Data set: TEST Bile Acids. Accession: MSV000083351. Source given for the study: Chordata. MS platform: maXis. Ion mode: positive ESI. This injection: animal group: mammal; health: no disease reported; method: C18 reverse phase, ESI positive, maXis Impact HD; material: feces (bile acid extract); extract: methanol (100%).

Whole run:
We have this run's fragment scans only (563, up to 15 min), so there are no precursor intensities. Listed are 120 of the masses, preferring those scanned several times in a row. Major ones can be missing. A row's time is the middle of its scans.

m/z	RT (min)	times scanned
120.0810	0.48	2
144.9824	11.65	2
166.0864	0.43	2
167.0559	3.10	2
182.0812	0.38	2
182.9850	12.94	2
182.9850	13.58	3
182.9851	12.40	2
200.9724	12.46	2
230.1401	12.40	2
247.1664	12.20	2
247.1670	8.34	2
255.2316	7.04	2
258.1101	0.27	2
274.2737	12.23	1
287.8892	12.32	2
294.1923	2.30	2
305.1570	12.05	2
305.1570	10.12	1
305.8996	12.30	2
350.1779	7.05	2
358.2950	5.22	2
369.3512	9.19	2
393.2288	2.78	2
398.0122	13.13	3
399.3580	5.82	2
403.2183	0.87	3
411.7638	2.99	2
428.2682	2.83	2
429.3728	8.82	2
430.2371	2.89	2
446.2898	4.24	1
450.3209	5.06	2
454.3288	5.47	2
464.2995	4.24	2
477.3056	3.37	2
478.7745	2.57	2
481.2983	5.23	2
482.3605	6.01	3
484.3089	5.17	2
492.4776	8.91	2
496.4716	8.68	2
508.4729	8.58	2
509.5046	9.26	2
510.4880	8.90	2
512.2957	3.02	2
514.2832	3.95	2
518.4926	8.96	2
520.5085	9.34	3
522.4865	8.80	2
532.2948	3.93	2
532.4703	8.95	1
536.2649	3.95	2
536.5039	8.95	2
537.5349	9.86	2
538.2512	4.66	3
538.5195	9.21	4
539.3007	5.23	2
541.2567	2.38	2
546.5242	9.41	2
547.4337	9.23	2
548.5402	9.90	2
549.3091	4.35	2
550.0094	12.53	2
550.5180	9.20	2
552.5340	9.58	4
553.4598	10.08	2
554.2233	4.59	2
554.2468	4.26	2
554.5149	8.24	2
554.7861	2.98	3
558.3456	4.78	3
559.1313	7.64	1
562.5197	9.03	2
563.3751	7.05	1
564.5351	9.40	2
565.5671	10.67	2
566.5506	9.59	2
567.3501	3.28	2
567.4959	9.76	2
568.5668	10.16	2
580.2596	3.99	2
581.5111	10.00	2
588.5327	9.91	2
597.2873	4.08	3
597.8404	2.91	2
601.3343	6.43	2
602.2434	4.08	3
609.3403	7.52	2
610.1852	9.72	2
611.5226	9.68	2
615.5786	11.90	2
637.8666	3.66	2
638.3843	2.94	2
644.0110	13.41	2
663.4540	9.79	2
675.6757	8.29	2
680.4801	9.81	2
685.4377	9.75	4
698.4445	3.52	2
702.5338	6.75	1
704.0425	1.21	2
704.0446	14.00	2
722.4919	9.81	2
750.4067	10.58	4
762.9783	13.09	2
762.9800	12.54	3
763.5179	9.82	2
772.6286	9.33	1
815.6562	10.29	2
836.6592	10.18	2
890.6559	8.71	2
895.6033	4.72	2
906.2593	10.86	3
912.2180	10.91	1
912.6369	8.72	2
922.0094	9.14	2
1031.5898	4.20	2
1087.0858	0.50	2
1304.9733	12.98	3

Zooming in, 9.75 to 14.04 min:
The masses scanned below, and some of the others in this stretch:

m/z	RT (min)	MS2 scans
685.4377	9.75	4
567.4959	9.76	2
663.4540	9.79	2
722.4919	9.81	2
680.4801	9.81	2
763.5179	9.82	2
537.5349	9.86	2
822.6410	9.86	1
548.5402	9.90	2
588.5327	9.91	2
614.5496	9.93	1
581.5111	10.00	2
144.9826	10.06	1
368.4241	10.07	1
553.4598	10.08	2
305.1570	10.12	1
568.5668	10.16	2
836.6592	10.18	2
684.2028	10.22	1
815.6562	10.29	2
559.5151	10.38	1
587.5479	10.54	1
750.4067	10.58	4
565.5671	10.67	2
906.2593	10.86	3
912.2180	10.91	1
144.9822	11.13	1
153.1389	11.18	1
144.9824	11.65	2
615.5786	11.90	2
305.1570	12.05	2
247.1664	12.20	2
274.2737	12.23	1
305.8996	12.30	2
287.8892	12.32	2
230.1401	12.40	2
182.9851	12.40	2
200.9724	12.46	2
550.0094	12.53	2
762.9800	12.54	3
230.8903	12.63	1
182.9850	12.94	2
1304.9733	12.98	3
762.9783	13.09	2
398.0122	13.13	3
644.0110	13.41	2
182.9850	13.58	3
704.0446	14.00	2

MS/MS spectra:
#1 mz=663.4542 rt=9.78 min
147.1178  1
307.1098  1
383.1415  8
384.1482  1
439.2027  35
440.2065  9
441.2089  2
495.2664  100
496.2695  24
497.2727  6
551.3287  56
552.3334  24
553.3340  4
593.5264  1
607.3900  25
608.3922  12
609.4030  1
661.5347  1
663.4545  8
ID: [M+H]+ of Tris(2,4-di-tert-butylphenyl)phosphate (C42H63O4P); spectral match. CC(C)(C)c1ccc(OP(=O)(Oc2ccc(C(C)(C)C)cc2C(C)(C)C)Oc2ccc(C(C)(C)C)cc2C(C)(C)C)c(C(C)(C)C)c1. (Organic acids and derivatives / Organic phosphoric acids and derivatives)

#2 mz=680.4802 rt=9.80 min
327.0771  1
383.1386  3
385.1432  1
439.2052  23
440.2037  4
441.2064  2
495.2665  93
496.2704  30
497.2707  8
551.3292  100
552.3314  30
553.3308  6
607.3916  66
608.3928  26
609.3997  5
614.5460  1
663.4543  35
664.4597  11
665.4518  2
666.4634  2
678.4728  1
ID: Elutes with scan 1, and the two masses fit one molecule, C42H63O4P, as [M+H]+ there and [M+NH4]+ here. Neutral losses: NH3 to 663.4543. [M+NH4]+ of C42H63O4P, probably Tris(2,4-di-tert-butylphenyl)phosphate, CC(C)(C)c1ccc(OP(=O)(Oc2ccc(C(C)(C)C)cc2C(C)(C)C)Oc2ccc(C(C)(C)C)cc2C(C)(C)C)c(C(C)(C)C)c1. (p = 0.80). Likely class: Organic phosphoric acids and derivatives.
Structure candidates for C42H63O4P [M+NH4]+, most likely first: Tris(2,4-di-tert-butylphenyl)phosphate, CC(C)(C)c1ccc(OP(=O)(Oc2ccc(C(C)(C)C)cc2C(C)(C)C)Oc2ccc(C(C)(C)C)cc2C(C)(C)C)c(C(C)(C)C)c1, p=0.80; other, p=0.20

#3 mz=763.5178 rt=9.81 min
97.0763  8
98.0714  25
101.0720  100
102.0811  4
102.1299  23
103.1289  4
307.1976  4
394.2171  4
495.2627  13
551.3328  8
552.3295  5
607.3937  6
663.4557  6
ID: Low-mass fragments fit 98.0714 C4H8N3+, 97.0763 C5H9N2+.

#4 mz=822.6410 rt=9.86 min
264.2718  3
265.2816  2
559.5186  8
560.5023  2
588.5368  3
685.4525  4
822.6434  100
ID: Probably HexCer 40:1;O3, C46H89NO9, as [M+Na]+. This ion alone may not settle the call. (p = 0.78)

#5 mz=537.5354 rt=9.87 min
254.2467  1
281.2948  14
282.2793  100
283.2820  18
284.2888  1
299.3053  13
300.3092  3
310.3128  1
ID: [M+H]+ of C34H68N2O2; a weak lead is N-[2-(hexadecanoylamino)ethyl]hexadecanamide, CCCCCCCCCCCCCCCC(=O)NCCNC(=O)CCCCCCCCCCCCCCC or something close to it. (p = 0.55) Likely class: Fatty Acyls.

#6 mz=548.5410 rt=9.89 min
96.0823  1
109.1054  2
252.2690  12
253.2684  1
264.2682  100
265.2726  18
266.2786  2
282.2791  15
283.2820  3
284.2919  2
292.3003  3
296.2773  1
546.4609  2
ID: Fragment formulas: 282.2791 C18H36NO+, 264.2682 C18H34N+, 252.2690 C17H34N+. [M+H-H2O]+ of Cer 18:1;O2/18:0, C36H71NO3 (rule-based lipid annotation).

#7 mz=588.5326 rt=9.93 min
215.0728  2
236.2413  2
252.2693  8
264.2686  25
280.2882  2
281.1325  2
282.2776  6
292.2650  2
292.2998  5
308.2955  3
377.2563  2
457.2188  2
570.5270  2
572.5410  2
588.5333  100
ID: Probably Cer 38:4;O2, C38H69NO3, as [M+H]+. (p = 0.73)

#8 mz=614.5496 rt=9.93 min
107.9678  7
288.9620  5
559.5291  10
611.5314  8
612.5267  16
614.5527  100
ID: Likely inorganic or metal-containing ion. (p = 0.65)

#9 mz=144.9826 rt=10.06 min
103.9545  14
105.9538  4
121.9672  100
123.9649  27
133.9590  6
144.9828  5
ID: Likely inorganic or metal-containing ion. (p = 0.80)

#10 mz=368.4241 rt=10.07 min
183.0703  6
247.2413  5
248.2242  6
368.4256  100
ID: Best ion formula, uncertain: C25H54N+.

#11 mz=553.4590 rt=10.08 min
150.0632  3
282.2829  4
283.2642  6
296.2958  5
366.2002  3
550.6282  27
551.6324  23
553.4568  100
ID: Ion formula C35H62NaO3+; adduct and structure open. This ion alone may not settle the call.

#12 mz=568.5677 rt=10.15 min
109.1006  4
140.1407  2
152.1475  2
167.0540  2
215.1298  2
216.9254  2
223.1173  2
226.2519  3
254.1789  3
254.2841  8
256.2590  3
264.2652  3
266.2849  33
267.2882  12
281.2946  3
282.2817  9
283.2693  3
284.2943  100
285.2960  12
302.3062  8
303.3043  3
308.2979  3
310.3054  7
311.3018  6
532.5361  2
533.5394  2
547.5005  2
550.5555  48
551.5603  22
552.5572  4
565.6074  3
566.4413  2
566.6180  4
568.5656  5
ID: Probably Cer 36:0;O2, C36H73NO3, as [M+H]+. (p = 0.88)

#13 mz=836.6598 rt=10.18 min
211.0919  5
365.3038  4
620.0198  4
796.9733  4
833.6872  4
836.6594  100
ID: Best ion formula, uncertain: C47H91NNaO9+. This ion alone may not settle the call.

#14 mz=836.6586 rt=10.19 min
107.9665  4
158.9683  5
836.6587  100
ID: Probably HexCer 41:1;O3, C47H91NO9, as [M+Na]+. This ion alone may not settle the call. (p = 0.85)

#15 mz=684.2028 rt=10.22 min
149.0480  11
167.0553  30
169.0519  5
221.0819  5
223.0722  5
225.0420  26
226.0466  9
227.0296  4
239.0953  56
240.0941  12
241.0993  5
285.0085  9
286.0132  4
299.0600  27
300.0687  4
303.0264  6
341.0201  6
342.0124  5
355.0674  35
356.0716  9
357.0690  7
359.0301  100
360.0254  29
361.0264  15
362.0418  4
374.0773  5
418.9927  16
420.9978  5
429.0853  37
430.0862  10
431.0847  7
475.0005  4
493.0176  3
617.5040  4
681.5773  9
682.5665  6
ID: Likely siloxane background ion. (p = 0.95)

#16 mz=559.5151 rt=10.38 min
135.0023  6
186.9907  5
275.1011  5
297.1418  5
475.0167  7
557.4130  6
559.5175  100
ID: Ion formula C34H68N2NaO2+; adduct and structure open. This ion alone may not settle the call.

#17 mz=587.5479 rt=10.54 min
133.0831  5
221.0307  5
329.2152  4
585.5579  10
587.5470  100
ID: Ion formula C36H72N2NaO2+; adduct and structure open. This ion alone may not settle the call.

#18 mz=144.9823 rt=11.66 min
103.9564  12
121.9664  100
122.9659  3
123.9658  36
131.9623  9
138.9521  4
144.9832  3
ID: Likely inorganic or metal-containing ion. (p = 0.80)

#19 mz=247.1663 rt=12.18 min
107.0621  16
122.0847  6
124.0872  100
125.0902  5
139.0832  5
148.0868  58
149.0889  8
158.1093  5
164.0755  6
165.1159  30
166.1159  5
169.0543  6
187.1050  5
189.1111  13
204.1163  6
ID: Ion formula C12H19N6+; adduct and structure open. This ion alone may not settle the call. (p = 0.92)

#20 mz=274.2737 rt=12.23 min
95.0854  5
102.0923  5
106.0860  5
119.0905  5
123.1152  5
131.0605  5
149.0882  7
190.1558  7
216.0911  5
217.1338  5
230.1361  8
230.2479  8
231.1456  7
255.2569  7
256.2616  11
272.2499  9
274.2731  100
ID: Best ion formula, uncertain: C16H36NO2+.

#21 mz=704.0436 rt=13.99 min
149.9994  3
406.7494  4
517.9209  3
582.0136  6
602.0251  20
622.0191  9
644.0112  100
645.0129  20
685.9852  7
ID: Ion C19H22ClF3N3O20+; neutral C19H21ClF3N3O20, RDBE 9; structure open.

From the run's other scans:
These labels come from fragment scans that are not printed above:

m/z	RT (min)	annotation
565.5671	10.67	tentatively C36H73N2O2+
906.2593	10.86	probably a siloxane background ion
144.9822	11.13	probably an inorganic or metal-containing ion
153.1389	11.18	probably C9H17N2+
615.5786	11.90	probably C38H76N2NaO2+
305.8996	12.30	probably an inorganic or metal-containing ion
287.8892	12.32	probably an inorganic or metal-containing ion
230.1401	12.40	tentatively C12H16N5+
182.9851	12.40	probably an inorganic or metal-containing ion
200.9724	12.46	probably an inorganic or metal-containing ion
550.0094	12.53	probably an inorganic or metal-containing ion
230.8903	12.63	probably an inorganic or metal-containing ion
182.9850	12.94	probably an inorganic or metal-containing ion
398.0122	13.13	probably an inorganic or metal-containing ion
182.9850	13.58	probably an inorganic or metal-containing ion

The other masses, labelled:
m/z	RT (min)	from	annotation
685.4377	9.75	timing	probably [M+Na]+ of the molecule that gives 663.4540 (putatively Tris(2,4-di-tert-butylphenyl)phosphate), usually a lab contaminant
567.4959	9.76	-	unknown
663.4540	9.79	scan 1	putatively Tris(2,4-di-tert-butylphenyl)phosphate, C42H63O4P [M+H]+, usually a lab contaminant
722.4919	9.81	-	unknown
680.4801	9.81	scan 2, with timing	probably [M+NH4]+ of the molecule that gives 663.4540 (putatively Tris(2,4-di-tert-butylphenyl)phosphate), usually a lab contaminant
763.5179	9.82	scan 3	unknown
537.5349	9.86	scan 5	tentatively N-[2-(hexadecanoylamino)ethyl]hexadecanamide or an isomer, C34H68N2O2 [M+H]+, usually a lab contaminant
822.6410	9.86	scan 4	likely HexCer 40:1;O3, C46H89NO9 [M+Na]+
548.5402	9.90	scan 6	Cer 18:1;O2/18:0, C36H71NO3 [M+H-H2O]+
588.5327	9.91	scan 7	likely Cer 38:4;O2, C38H69NO3 [M+H]+
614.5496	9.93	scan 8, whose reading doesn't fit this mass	unknown
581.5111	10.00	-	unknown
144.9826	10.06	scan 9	probably an inorganic or metal-containing ion
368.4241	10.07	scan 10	tentatively C25H54N+
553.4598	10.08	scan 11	probably C35H62NaO3+
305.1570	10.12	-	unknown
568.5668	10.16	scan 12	likely Cer 36:0;O2, C36H73NO3 [M+H]+
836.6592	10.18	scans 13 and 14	likely HexCer 41:1;O3, C47H91NO9 [M+Na]+
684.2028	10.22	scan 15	probably a siloxane background ion
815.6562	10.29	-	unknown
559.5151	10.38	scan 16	probably C34H68N2NaO2+
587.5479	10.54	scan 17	probably C36H72N2NaO2+
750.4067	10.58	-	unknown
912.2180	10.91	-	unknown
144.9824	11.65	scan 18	probably an inorganic or metal-containing ion
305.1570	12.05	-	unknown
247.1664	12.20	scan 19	probably C12H19N6+
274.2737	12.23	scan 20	tentatively C16H36NO2+
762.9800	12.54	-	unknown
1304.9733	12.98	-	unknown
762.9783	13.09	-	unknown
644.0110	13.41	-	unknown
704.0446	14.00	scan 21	C19H22ClF3N3O20+

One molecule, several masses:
- At 9.79 min, 3 masses probably come from one molecule, putatively Tris(2,4-di-tert-butylphenyl)phosphate (C42H63O4P), usually a lab contaminant: 663.4540 [M+H]+, 685.4377 [M+Na]+ and 680.4801 [M+NH4]+.